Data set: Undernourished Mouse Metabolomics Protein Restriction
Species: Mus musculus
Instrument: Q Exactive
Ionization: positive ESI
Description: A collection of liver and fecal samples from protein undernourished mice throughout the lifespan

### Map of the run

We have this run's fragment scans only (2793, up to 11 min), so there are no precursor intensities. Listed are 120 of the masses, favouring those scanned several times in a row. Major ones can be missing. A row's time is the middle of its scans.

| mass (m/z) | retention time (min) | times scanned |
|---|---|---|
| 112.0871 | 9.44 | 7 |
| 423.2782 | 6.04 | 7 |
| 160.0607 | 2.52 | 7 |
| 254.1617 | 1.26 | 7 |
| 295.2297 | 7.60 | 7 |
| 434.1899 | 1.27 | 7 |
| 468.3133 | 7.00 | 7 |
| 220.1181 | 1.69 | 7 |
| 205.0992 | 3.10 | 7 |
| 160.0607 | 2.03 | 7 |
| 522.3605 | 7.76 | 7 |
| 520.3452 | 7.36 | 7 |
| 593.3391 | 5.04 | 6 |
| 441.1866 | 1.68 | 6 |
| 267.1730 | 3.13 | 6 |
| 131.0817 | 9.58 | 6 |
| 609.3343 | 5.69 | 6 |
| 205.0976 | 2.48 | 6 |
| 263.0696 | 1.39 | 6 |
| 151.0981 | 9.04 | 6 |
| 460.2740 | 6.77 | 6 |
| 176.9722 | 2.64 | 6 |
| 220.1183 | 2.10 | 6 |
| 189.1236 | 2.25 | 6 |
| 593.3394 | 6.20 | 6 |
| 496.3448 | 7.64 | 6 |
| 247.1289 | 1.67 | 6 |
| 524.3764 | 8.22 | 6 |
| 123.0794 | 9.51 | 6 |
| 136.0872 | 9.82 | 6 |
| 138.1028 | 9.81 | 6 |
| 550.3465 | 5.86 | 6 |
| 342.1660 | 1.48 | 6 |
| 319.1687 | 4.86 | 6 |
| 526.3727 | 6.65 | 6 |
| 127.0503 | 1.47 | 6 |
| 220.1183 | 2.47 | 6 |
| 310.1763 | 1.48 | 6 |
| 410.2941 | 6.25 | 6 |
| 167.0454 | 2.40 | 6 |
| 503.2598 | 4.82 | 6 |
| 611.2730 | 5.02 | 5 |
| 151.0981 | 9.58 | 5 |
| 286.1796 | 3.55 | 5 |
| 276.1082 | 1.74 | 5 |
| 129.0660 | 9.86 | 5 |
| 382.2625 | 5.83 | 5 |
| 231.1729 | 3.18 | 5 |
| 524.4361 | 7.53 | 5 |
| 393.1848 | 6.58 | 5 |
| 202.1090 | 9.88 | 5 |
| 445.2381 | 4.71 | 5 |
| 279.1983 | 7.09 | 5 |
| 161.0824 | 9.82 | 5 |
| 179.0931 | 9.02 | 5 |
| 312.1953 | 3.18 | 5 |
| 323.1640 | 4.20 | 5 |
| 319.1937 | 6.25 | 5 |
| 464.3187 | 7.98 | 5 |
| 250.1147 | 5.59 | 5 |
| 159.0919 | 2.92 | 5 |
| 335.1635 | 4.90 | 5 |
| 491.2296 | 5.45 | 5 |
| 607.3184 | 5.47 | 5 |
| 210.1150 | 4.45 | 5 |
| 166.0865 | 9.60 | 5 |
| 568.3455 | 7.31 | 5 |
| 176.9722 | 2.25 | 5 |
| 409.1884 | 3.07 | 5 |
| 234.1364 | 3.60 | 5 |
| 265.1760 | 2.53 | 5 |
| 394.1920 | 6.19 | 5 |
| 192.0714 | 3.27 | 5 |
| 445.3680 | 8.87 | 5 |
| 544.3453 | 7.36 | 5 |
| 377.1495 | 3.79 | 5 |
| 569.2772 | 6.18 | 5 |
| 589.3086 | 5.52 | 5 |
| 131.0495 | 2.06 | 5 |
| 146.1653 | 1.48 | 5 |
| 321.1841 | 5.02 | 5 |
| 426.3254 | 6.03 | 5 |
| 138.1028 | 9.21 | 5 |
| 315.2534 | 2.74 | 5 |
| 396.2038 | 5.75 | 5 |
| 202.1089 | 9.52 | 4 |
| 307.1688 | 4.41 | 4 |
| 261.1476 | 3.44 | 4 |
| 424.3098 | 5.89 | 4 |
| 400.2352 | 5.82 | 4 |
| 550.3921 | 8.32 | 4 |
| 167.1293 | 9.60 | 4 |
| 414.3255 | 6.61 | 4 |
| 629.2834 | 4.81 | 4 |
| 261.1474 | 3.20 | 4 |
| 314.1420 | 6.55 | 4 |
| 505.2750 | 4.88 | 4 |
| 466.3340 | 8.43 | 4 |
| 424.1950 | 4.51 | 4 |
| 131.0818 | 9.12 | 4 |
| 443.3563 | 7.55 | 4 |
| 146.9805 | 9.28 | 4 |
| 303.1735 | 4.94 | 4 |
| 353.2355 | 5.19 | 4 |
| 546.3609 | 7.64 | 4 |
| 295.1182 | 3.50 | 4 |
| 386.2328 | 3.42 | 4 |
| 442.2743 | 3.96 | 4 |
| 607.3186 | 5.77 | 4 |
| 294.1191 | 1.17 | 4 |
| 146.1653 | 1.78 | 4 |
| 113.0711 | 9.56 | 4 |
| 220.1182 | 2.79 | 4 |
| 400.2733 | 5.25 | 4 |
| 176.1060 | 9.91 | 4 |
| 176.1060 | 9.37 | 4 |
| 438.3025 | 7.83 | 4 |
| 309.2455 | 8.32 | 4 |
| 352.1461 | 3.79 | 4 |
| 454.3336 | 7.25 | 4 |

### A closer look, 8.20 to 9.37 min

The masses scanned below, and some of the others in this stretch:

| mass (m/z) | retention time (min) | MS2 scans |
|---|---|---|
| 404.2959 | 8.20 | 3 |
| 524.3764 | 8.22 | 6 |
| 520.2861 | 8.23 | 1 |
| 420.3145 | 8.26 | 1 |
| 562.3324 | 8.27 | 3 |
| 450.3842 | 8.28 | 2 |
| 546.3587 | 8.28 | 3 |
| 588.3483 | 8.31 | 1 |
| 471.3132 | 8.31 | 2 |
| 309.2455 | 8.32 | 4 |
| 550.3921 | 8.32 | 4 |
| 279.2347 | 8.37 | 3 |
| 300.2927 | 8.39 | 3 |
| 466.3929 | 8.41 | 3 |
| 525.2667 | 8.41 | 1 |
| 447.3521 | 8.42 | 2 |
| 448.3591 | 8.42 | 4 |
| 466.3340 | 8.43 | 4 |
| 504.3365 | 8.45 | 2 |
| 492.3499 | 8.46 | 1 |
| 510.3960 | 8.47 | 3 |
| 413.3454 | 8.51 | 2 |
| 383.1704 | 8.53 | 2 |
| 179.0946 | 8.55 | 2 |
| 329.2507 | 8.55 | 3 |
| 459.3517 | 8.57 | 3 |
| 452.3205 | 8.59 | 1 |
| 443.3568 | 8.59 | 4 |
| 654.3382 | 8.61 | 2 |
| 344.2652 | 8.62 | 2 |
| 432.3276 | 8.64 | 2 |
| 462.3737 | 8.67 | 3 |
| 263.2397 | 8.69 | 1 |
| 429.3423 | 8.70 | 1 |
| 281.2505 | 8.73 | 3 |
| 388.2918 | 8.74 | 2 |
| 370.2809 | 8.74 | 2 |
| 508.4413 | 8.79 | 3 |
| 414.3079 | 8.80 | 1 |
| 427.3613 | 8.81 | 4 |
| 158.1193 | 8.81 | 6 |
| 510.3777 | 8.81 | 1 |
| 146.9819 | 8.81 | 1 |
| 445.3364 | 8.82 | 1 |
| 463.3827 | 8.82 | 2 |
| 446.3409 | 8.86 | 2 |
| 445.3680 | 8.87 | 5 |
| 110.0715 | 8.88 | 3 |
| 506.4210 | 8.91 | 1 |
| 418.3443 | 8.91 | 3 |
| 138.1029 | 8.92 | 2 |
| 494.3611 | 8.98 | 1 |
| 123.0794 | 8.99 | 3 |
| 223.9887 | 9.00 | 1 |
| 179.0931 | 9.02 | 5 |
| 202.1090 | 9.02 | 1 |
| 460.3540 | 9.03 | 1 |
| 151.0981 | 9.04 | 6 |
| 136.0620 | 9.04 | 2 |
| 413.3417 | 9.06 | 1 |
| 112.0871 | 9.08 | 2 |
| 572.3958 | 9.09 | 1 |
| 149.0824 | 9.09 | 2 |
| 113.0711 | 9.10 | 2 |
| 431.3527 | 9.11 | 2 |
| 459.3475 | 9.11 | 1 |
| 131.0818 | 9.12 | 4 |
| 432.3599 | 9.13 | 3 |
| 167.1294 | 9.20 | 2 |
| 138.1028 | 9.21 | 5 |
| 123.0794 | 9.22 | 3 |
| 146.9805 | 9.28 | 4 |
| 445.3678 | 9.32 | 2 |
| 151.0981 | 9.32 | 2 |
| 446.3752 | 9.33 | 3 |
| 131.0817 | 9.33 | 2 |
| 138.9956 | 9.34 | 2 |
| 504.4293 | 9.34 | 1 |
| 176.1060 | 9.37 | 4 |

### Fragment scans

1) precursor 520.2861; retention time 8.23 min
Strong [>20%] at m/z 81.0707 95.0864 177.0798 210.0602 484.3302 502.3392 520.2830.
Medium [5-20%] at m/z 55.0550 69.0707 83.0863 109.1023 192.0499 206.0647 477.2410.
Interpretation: Small ions: 109.1023 C8H13+, 95.0864 C7H11+, 83.0863 C6H11+, 81.0707 C6H9+, 69.0707 C5H9+, 55.0550 C4H7+. No confident formula. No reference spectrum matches.

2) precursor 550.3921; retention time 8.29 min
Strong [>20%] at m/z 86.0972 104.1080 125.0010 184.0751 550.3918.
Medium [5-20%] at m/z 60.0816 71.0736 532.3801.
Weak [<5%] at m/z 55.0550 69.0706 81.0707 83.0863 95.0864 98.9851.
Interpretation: Level 3: LPC 20:1 | C28H56NO7P | [M+H]+. Double-bond position and branching are not determined.
Annotated peaks:
- 60.0816 = C3H10N+
- 86.0972 = C5H12N+
- 104.1080 = C5H14NO+
- 125.0010 = C2H6O4P+
- 184.0751 = C5H15NO4P+
- 532.3801 = C28H55NO6P+ (loss of H2O)
- 550.3918 = precursor

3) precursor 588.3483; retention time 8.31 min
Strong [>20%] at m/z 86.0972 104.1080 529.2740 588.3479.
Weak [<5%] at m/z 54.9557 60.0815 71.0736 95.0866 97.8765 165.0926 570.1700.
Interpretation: Appears at about the same time as scan 2, and the two masses fit one molecule, C28H56NO7P, as [M+H]+ there and [M+K]+ here. [M+K]+ of LPC 20:1, C28H56NO7P. This ion alone may not settle the call. (p = 0.90).
Annotated peaks:
- 86.0972 = C5H12N+
- 104.1080 = C5H14NO+
- 529.2740 = C25H47KO7P+ (loss of C3H9N)
- 588.3479 = precursor

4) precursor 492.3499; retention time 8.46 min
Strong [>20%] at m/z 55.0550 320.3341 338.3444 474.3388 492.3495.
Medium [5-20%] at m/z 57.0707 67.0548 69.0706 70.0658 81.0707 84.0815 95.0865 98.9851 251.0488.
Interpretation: [M+H]+ of LPE O-20:2, C25H50NO6P. (p = 0.90).
Annotated peaks:
- 55.0550 = C4H7+
- 57.0707 = C4H9+
- 67.0548 = C5H7+
- 69.0706 = C5H9+
- 70.0658 = C4H8N+
- 81.0707 = C6H9+
- 84.0815 = C5H10N+
- 95.0865 = C7H11+
- 98.9851 = H4O4P+
- 320.3341 = C22H42N+
- 338.3444 = C22H44NO+
- 474.3388 = C25H49NO5P+ (loss of H2O)
- 492.3495 = precursor

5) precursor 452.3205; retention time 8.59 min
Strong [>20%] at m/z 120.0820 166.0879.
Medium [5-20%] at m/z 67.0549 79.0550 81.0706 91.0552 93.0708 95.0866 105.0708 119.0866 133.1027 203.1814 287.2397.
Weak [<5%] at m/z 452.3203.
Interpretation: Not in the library, but it fragments like FA 22:5 amide of phenylalanine offset by -26.0157 = -C2H2. So [M+H]+ of C29H41NO3. Suggests C2H2 fewer. The formula is firmer than the structure.
Annotated peaks:
- 67.0549 = C5H7+
- 79.0550 = C6H7+
- 81.0706 = C6H9+
- 91.0552 = C7H7+
- 93.0708 = C7H9+
- 95.0866 = C7H11+
- 105.0708 = C8H9+
- 119.0866 = C9H11+
- 120.0820 = C8H10N+
- 133.1027 = C10H13+
- 166.0879 = C9H12NO2+
- 203.1814 = C15H23+
- 287.2397 = C20H31O+
- 452.3203 = precursor

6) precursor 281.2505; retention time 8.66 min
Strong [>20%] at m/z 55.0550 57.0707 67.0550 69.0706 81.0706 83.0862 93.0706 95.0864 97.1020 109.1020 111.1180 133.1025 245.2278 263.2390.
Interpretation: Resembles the [M+H-H2O]+ spectrum of FA 18:1;O methyl ester (m/z 295.2632); the precursor differs by -CH2. That gives C18H33O2+. The link is tentative.
Annotated peaks:
- 55.0550 = C4H7+
- 57.0707 = C4H9+
- 67.0550 = C5H7+
- 69.0706 = C5H9+
- 81.0706 = C6H9+
- 83.0862 = C6H11+
- 93.0706 = C7H9+
- 95.0864 = C7H11+
- 97.1020 = C7H13+
- 109.1020 = C8H13+
- 111.1180 = C8H15+
- 133.1025 = C10H13+
- 245.2278 = C18H29+ (loss of 2 H2O)
- 263.2390 = C18H31O+ (loss of H2O)

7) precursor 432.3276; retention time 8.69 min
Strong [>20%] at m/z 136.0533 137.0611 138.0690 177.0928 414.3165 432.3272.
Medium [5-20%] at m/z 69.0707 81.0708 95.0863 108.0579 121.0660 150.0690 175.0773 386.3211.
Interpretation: Mass differences fit H2O to 414.3165, CH2O2 to 386.3211. Small ions: 95.0863 C7H11+, 81.0708 C6H9+, 69.0707 C5H9+. Candidate ion formulas, none certain: C23H47NO4P+ 0.34; C25H42N3O3+ 0.24. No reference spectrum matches.

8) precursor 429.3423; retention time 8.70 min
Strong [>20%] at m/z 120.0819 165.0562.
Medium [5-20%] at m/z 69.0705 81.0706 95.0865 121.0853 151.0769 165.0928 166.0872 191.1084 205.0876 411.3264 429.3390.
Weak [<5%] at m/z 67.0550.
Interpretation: Small ions: 120.0819 C8H10N+, 95.0865 C7H11+, 81.0706 C6H9+, 69.0705 C5H9+. Possible markers: 120.0819 (phenylalanine immonium). No confident formula. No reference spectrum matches.

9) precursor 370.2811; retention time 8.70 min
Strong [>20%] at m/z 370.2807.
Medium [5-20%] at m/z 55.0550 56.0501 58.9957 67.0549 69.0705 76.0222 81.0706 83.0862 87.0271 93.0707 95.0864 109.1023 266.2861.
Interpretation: Best ion formula, uncertain: C21H40NO2S+. (p = 0.66).
Annotated peaks:
- 55.0550 = C4H7+
- 56.0501 = C3H6N+
- 58.9957 = C2H3S+
- 67.0549 = C5H7+
- 69.0705 = C5H9+
- 76.0222 = C2H6NS+
- 81.0706 = C6H9+
- 83.0862 = C6H11+
- 87.0271 = C4H7S+
- 93.0707 = C7H9+
- 95.0864 = C7H11+
- 109.1023 = C8H13+
- 266.2861 = C18H36N+
- 370.2807 = precursor
Ranked candidates for C21H39NO2S [M+H]+:
- CCCCCCCCC=CCCCCCCCC1NC(C(=O)O)CS1 (in silico) (0.16)
- something else (0.84)

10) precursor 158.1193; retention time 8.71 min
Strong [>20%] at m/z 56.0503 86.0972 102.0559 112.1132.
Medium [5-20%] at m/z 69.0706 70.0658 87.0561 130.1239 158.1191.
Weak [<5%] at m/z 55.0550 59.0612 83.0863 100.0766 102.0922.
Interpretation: Likely formula C8H15NO2 ([M+H]+, ion C8H16NO2+). (p = 0.88). Likely class: Carboxylic acids and derivatives.
Annotated peaks:
- 56.0503 = C3H6N+
- 69.0706 = C5H9+ (loss of C3H7NO2)
- 70.0658 = C4H8N+ (loss of C4H8O2)
- 86.0972 = C5H12N+ (loss of C3H4O2)
- 102.0559 = C4H8NO2+ (loss of C4H8)
- 112.1132 = C7H14N+ (loss of CH2O2)
- 130.1239 = C7H16NO+ (loss of CO)
- 158.1191 = precursor
Ranked candidates for C8H15NO2 [M+H]+:
- 2-(ethenylamino)-4-methylpentanoic acid, C=CNC(CC(C)C)C(=O)O (0.13)
- 2-methyl-4-(2-methylpropyl)-1,3-oxazolidin-5-one, CC(C)CC1NC(C)OC1=O (0.04)
- something else (0.83)

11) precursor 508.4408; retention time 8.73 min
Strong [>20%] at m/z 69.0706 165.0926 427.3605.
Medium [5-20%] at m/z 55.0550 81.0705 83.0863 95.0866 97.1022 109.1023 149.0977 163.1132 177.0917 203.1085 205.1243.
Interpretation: Likely formula C31H54O4 ([M+NH4]+, ion C31H58NO4+). (p = 0.87). Likely class: Prenol lipids.
Annotated peaks:
- 55.0550 = C4H7+
- 69.0706 = C5H9+
- 81.0705 = C6H9+
- 83.0863 = C6H11+
- 95.0866 = C7H11+
- 97.1022 = C7H13+
- 109.1023 = C8H13+
- 149.0977 = C10H13O+
- 163.1132 = C11H15O+
- 165.0926 = C10H13O2+
- 177.0917 = C11H13O2+
- 203.1085 = C13H15O2+
- 205.1243 = C13H17O2+
- 427.3605 = C29H47O2+

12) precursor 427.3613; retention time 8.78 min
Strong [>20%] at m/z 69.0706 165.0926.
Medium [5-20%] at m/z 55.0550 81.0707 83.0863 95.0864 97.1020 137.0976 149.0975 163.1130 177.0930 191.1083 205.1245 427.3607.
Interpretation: Likely formula C29H46O2 ([M+H]+, ion C29H47O2+). (p = 0.85). Likely class: Prenol lipids.
Annotated peaks:
- 55.0550 = C4H7+
- 69.0706 = C5H9+
- 81.0707 = C6H9+
- 83.0863 = C6H11+
- 95.0864 = C7H11+
- 97.1020 = C7H13+
- 137.0976 = C9H13O+
- 149.0975 = C10H13O+
- 163.1130 = C11H15O+
- 165.0926 = C10H13O2+
- 177.0930 = C11H13O2+
- 191.1083 = C12H15O2+
- 205.1245 = C13H17O2+
- 427.3607 = precursor
Ranked candidates for C29H46O2 [M+H]+:
- CC(C)=CCCC(C)=CCCC(C)CCCC1(C)CCc2c(C)c(O)c(C)c(C)c2O1 (0.49)
- something else (0.51)

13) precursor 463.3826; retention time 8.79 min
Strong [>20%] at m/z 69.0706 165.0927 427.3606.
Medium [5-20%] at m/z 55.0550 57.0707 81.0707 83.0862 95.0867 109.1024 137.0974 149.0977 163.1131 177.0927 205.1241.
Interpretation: [M+H]+ of C29H50O4; a weak lead is Cc1c(C)c2c(c(C)c1O)CCC(C)(CCCC(C)CCCC(C)(O)CCCC(C)(C)O)O2 or something close to it. (p = 0.51). Likely class: Prenol lipids.
Annotated peaks:
- 55.0550 = C4H7+
- 57.0707 = C4H9+
- 69.0706 = C5H9+
- 81.0707 = C6H9+
- 83.0862 = C6H11+
- 95.0867 = C7H11+
- 109.1024 = C8H13+
- 137.0974 = C9H13O+
- 149.0977 = C10H13O+
- 163.1131 = C11H15O+
- 165.0927 = C10H13O2+
- 177.0927 = C11H13O2+
- 205.1241 = C13H17O2+
- 427.3606 = C29H47O2+ (loss of 2 H2O)
Ranked candidates for C29H50O4 [M+H]+:
- Cc1c(C)c2c(c(C)c1O)CCC(C)(CCCC(C)CCCC(C)(O)CCCC(C)(C)O)O2 (0.15)
- Cc1c(C)c2c(c(C)c1O)CCC(C)(CCCC(C)CC(O)CC(C)CCCC(C)(C)O)O2 (0.05)
- something else (0.80)

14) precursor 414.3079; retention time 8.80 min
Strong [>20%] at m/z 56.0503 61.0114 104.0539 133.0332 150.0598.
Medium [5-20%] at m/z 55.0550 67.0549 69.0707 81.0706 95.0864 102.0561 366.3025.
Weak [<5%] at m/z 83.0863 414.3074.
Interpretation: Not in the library, but it fragments like Met-C16:0 (CCCCCCCCCCCCCCCC(=O)NC(CCSC)C(=O)O) offset by +26.0157 = +C2H2. So [M+H]+ of C23H43NO3S. Suggests C2H2 more (two carbons and a double bond).
Annotated peaks:
- 55.0550 = C4H7+
- 56.0503 = C3H6N+
- 61.0114 = C2H5S+
- 67.0549 = C5H7+
- 69.0707 = C5H9+
- 81.0706 = C6H9+
- 83.0863 = C6H11+
- 95.0864 = C7H11+
- 102.0561 = C4H8NO2+
- 104.0539 = C4H10NS+
- 133.0332 = C5H9O2S+
- 150.0598 = C5H12NO2S+
- 366.3025 = C22H40NO3+ (loss of CH4S)
- 414.3074 = precursor

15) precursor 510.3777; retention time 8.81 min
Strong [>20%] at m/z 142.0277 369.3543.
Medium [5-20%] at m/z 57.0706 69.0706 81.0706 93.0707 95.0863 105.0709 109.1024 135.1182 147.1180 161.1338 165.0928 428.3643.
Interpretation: [M+H]+ of C29H52NO4P; probably CC(C)CCCC(C)C1CCC2C3CC=C4CC(OP(=O)(O)OCCN)CCC4(C)C3CCC12C or a near isomer. (p = 0.80). Likely class: Steroids and steroid derivatives.
Annotated peaks:
- 57.0706 = C4H9+
- 69.0706 = C5H9+
- 81.0706 = C6H9+
- 93.0707 = C7H9+
- 95.0863 = C7H11+
- 105.0709 = C8H9+
- 109.1024 = C8H13+
- 135.1182 = C10H15+
- 142.0277 = C2H9NO4P+
- 147.1180 = C11H15+
- 161.1338 = C12H17+
- 369.3543 = C27H45+
Ranked candidates for C29H52NO4P [M+H]+:
- CC(C)CCCC(C)C1CCC2C3CC=C4CC(OP(=O)(O)OCCN)CCC4(C)C3CCC12C (0.37)
- something else (0.63)

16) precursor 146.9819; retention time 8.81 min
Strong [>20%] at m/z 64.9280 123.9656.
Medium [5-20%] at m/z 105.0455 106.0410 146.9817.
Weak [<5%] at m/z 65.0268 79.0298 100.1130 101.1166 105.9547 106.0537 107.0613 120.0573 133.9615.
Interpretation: Probably not a sample metabolite as such: magnesium adduct ion, MgC2H4N2O2Cl+. (p = 0.69)

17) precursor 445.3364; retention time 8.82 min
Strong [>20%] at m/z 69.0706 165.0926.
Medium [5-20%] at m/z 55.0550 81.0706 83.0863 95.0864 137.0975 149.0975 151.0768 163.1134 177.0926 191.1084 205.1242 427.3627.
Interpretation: Ion formula C28H45O4+; adduct and structure open. A better scan would help confirm this. (p = 0.93).
Annotated peaks:
- 55.0550 = C4H7+
- 69.0706 = C5H9+
- 81.0706 = C6H9+
- 83.0863 = C6H11+
- 95.0864 = C7H11+
- 137.0975 = C9H13O+
- 149.0975 = C10H13O+
- 151.0768 = C9H11O2+
- 163.1134 = C11H15O+
- 165.0926 = C10H13O2+
- 177.0926 = C11H13O2+
- 191.1084 = C12H15O2+
- 205.1242 = C13H17O2+

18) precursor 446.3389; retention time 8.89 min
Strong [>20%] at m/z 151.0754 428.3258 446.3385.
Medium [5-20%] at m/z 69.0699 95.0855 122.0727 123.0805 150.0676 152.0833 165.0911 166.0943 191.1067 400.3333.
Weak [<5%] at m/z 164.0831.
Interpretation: Best ion formula, uncertain: C28H45O4+. The selected precursor is its M+1 isotope peak. (p = 0.75)

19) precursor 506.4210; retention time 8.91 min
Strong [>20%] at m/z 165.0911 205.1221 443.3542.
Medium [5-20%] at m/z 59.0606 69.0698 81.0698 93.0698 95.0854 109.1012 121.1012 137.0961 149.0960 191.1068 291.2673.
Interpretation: Best ion formula, uncertain: C31H56NO4+. (p = 0.62).
Annotated peaks:
- 69.0698 = C5H9+
- 81.0698 = C6H9+
- 93.0698 = C7H9+
- 95.0854 = C7H11+
- 109.1012 = C8H13+
- 121.1012 = C9H13+
- 137.0961 = C9H13O+
- 149.0960 = C10H13O+
- 165.0911 = C10H13O2+
- 191.1068 = C12H15O2+
- 443.3542 = C29H47O3+
Ranked candidates for C31H52O4 [M+NH4]+:
- CCOC(=O)C(C)CCCC(C)CCCC(C)CCCC1(C)CCc2c(C)c(O)c(C)c(C)c2O1 (in silico) (0.16)
- something else (0.84)

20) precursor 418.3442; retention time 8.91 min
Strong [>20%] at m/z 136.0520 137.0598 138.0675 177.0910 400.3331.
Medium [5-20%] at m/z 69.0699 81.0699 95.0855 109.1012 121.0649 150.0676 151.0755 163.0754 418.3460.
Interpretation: Ion formula C27H45O3+; adduct and structure open. The selected precursor is its M+1 isotope peak. (p = 0.92)

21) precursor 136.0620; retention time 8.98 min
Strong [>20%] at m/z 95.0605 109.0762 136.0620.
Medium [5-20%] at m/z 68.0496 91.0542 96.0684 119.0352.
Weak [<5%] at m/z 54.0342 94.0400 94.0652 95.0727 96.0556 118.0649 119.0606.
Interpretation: Ion formula C5H6N5+; adduct and structure open.

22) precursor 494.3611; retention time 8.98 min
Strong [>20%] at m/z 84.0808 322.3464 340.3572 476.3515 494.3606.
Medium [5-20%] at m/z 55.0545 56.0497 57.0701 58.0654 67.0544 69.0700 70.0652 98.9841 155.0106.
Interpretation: Ion formula C25H53NO6P+; adduct and structure open.

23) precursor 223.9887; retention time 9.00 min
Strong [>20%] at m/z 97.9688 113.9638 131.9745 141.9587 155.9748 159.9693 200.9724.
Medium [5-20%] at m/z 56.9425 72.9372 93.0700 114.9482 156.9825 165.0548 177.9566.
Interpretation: Likely inorganic or metal-containing ion. (p = 0.80)

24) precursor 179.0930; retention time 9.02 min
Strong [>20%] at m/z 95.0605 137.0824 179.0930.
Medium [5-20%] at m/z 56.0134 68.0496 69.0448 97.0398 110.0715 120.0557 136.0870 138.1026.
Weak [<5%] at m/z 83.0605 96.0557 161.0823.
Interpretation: Ion formula C8H11N4O+; adduct and structure open. A better scan would help confirm this. (p = 0.94).
Annotated peaks:
- 56.0134 = C2H2NO+
- 68.0496 = C4H6N+
- 69.0448 = C3H5N2+
- 83.0605 = C4H7N2+ (loss of C4H4N2O)
- 95.0605 = C5H7N2+ (loss of C3H4N2O)
- 96.0557 = C4H6N3+ (loss of C4H5NO)
- 97.0398 = C4H5N2O+ (loss of C4H6N2)
- 110.0715 = C5H8N3+ (loss of C3H3NO)
- 120.0557 = C6H6N3+ (loss of C2H5NO)
- 136.0870 = C7H10N3+ (loss of HNCO)
- 137.0824 = C6H9N4+ (loss of C2H2O)
- 179.0930 = precursor

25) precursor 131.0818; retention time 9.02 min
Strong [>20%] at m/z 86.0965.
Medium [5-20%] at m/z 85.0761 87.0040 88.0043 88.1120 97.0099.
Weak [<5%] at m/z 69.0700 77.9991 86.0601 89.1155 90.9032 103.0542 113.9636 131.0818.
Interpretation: Ion formula C5H11N2O2+; adduct and structure open. A better scan would help confirm this. Much of the strong signal is not assigned to this ion.

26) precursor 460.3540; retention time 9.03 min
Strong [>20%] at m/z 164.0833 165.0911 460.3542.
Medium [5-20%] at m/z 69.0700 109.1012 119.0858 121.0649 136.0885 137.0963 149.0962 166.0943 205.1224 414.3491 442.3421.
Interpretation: Best ion formula, uncertain: C29H47O4+. The selected precursor is its M+1 isotope peak. (p = 0.65)

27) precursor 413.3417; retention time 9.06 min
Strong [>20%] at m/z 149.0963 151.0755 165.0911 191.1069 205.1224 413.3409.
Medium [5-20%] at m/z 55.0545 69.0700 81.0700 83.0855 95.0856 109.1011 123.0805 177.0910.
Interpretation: [M+H]+ of C28H44O2; a weak lead is CC(C)=CCCC(C)CCCC(C)=CCCC1(C)CCc2cc(O)c(C)c(C)c2O1 or something close to it. (p = 0.52).
Annotated peaks:
- 55.0545 = C4H7+
- 69.0700 = C5H9+
- 81.0700 = C6H9+
- 83.0855 = C6H11+
- 95.0856 = C7H11+
- 109.1011 = C8H13+
- 123.0805 = C8H11O+
- 149.0963 = C10H13O+
- 151.0755 = C9H11O2+
- 165.0911 = C10H13O2+
- 177.0910 = C11H13O2+
- 191.1069 = C12H15O2+
- 205.1224 = C13H17O2+
- 413.3409 = precursor
Ranked candidates for C28H44O2 [M+H]+:
- CC(C)=CCCC(C)CCCC(C)=CCCC1(C)CCc2cc(O)c(C)c(C)c2O1 (0.37)
- CC(=CCCC1(C)CCc2c(C)c(O)cc(C)c2O1)CCC=C(C)CCCC(C)C (0.20)
- C=CC(C(C)CCC=C(C)CCCC(C)C)C1(C)CCc2c(C)c(O)cc(C)c2O1 (0.03)
- something else (0.40)

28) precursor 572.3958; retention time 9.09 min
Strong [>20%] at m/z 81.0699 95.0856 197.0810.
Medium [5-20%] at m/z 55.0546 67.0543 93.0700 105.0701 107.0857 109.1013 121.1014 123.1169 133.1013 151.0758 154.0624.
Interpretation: Likely formula C34H50O6 ([M+NH4]+, ion C34H54NO6+). (p = 0.83).
Annotated peaks:
- 55.0546 = C4H7+
- 67.0543 = C5H7+
- 81.0699 = C6H9+
- 93.0700 = C7H9+
- 95.0856 = C7H11+
- 105.0701 = C8H9+
- 107.0857 = C8H11+
- 109.1013 = C8H13+
- 121.1014 = C9H13+
- 123.1169 = C9H15+
- 133.1013 = C10H13+
- 151.0758 = C9H11O2+
- 197.0810 = C10H13O4+

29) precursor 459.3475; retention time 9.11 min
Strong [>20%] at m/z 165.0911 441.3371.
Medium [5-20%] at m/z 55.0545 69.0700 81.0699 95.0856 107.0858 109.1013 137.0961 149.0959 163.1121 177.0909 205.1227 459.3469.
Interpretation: Ion formula C29H47O4+; adduct and structure open. (p = 0.95). Likely class: Prenol lipids. A better scan would help confirm this.
Annotated peaks:
- 55.0545 = C4H7+
- 69.0700 = C5H9+
- 81.0699 = C6H9+
- 95.0856 = C7H11+
- 107.0858 = C8H11+
- 109.1013 = C8H13+
- 137.0961 = C9H13O+
- 163.1121 = C11H15O+
- 165.0911 = C10H13O2+
- 205.1227 = C13H17O2+
- 441.3371 = C29H45O3+ (loss of H2O)
- 459.3469 = precursor
Ranked candidates:
- Cc1c(C)c2c(c(C=O)c1O)CCC(C)(C(=O)CCC(C)CCCC(C)CCCC(C)C)O2 as [M+H]+ (0.13)
- Cc1c(C)c2c(c(C)c1O)C=CC(C)(CCCC(C)CCCC(C)CCCC(C)C(=O)O)O2 as [M+H]+ (in silico) (0.08)
- CC1=C(C)C(=O)C(CCC(C)(O)CCCC(C)CCCC(C)CCCC(C)C(=O)O)=C(C)C1=O as [M+H-H2O]+ (0.04)
- something else (0.75)

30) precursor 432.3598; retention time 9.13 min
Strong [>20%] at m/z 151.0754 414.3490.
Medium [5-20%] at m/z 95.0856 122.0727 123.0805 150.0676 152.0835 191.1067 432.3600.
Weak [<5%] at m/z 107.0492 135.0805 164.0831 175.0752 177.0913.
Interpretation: Ion formula C28H47O3+; adduct and structure open. The selected precursor is its M+1 isotope peak. (p = 0.95)

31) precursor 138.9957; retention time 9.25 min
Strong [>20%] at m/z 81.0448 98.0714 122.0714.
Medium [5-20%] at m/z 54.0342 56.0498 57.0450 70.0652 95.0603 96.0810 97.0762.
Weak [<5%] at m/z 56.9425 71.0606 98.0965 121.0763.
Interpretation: Probably not a sample metabolite as such: iron adduct ion, FeC4H7N2+. A better scan would help confirm this. (p = 0.89)

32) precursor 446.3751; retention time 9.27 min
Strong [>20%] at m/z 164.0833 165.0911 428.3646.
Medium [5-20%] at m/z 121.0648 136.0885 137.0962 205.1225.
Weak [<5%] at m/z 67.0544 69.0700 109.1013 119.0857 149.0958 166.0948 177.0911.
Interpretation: Likely formula C29H48O3 ([M+H]+, ion C29H49O3+). The selected precursor is its M+1 isotope peak. (p = 0.77)

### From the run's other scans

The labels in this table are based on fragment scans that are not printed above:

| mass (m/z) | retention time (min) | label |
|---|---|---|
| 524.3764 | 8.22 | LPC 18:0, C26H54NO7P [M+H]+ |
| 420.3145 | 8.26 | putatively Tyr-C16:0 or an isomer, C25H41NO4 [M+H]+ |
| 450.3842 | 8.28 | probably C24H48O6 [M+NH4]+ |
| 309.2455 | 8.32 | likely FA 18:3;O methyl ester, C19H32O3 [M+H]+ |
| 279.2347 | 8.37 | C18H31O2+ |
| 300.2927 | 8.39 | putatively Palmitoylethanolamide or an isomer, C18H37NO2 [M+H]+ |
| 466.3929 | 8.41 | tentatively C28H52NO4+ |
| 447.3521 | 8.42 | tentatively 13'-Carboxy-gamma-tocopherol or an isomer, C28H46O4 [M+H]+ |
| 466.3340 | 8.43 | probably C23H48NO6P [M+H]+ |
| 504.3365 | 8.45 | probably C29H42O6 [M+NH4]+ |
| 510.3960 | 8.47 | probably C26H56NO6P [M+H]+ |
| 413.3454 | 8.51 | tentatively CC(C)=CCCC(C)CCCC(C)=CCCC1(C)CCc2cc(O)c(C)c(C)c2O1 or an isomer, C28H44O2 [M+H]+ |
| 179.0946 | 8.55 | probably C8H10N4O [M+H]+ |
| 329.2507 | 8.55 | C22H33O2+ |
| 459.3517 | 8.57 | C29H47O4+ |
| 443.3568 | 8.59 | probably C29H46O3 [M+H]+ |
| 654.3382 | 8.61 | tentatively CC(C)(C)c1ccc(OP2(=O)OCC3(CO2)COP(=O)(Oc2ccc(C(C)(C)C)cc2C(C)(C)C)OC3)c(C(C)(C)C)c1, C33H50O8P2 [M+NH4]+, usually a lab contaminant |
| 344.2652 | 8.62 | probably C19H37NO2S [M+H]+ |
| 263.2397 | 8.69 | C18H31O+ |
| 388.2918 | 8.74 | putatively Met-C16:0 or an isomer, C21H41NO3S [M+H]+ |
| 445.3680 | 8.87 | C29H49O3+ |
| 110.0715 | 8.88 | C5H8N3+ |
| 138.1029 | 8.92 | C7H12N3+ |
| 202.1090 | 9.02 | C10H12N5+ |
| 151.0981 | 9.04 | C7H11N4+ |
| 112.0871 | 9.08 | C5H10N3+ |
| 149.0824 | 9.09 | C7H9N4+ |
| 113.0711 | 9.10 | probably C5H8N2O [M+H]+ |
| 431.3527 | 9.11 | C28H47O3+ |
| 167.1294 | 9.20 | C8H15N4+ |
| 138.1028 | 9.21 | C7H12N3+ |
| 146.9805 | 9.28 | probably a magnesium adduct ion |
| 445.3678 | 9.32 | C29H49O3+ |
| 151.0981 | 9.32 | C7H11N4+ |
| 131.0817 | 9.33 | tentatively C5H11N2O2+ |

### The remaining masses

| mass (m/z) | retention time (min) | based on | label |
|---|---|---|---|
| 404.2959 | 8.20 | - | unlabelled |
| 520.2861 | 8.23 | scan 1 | unlabelled |
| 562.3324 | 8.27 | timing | probably [M+K]+ of the molecule that gives 524.3764 (LPC 18:0) |
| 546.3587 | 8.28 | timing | probably [M+Na]+ of the molecule that gives 524.3764 (LPC 18:0) |
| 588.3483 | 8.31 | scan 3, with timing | probably [M+K]+ of the molecule that gives 550.3921 (LPC 20:1) |
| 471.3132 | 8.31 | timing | probably [M+K]+ of the molecule that gives 450.3842 (C24H48O6) |
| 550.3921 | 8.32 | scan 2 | LPC 20:1, C28H56NO7P [M+H]+ |
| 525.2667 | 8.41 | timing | probably [M+K]+ of the molecule that gives 504.3365 (C29H42O6) |
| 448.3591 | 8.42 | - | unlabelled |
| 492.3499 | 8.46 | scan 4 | LPE O-20:2, C25H50NO6P [M+H]+ |
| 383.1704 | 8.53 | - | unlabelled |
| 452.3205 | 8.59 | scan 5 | probably C29H41NO3 [M+H]+ |
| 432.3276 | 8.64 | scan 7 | unlabelled |
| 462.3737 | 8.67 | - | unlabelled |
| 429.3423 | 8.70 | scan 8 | unlabelled |
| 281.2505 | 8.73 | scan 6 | C18H33O2+ |
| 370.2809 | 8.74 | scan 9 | tentatively C21H40NO2S+ |
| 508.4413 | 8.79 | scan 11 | probably C31H54O4 [M+NH4]+ |
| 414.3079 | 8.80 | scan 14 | probably C23H43NO3S [M+H]+ |
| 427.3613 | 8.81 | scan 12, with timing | probably [M+H-2H2O]+ of the molecule that gives 463.3827 (C29H50O4) |
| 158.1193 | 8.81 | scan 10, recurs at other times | probably C8H15NO2 [M+H]+ (perhaps background, or a peak's tail) |
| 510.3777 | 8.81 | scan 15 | likely CC(C)CCCC(C)C1CCC2C3CC=C4CC(OP(=O)(O)OCCN)CCC4(C)C3CCC12C or an isomer, C29H52NO4P [M+H]+ |
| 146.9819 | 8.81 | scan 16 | probably a magnesium adduct ion |
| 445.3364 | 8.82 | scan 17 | probably C28H45O4+ |
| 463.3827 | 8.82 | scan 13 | tentatively Cc1c(C)c2c(c(C)c1O)CCC(C)(CCCC(C)CCCC(C)(O)CCCC(C)(C)O)O2 or an isomer, C29H50O4 [M+H]+ |
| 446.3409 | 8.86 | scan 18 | perhaps an isotope peak of C28H45O4+ |
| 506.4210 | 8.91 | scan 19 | tentatively C31H56NO4+ |
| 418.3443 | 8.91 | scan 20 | perhaps an isotope peak of C27H45O3+ |
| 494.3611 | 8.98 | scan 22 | probably C25H53NO6P+ |
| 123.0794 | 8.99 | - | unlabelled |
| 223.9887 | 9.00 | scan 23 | probably an inorganic or metal-containing ion |
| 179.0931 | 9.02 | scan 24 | probably C8H11N4O+ |
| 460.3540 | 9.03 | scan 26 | perhaps an isotope peak of C29H47O4+ |
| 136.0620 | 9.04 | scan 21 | probably C5H6N5+ |
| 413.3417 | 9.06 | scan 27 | tentatively CC(C)=CCCC(C)CCCC(C)=CCCC1(C)CCc2cc(O)c(C)c(C)c2O1 or an isomer, C28H44O2 [M+H]+ |
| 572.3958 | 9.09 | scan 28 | probably C34H50O6 [M+NH4]+ |
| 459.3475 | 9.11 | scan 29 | probably C29H47O4+ |
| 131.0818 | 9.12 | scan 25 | probably C5H11N2O2+ (the spectrum may be mixed) |
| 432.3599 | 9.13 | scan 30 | perhaps an isotope peak of C28H47O3+ |
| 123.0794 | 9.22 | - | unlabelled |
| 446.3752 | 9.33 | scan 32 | perhaps an isotope peak of C29H49O3+ |
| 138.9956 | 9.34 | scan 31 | probably an iron adduct ion |
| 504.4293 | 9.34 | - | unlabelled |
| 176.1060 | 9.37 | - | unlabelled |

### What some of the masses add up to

- At 8.22 min, 3 masses probably come from one molecule, LPC 18:0 (C26H54NO7P): 524.3764 [M+H]+, 546.3587 [M+Na]+ and 562.3324 [M+K]+.
- At 8.28 min, 2 masses probably come from one molecule, C24H48O6: 450.3842 [M+NH4]+ and 471.3132 [M+K]+.
- At 8.32 min, 2 masses probably come from one molecule, LPC 20:1 (C28H56NO7P): 550.3921 [M+H]+ and 588.3483 [M+K]+.
- At 8.45 min, 2 masses probably come from one molecule, C29H42O6: 504.3365 [M+NH4]+ and 525.2667 [M+K]+.
- At 8.82 min, 2 masses probably come from one molecule, tentatively Cc1c(C)c2c(c(C)c1O)CCC(C)(CCCC(C)CCCC(C)(O)CCCC(C)(C)O)O2 or an isomer (C29H50O4): 463.3827 [M+H]+ and 427.3613 [M+H-2H2O]+.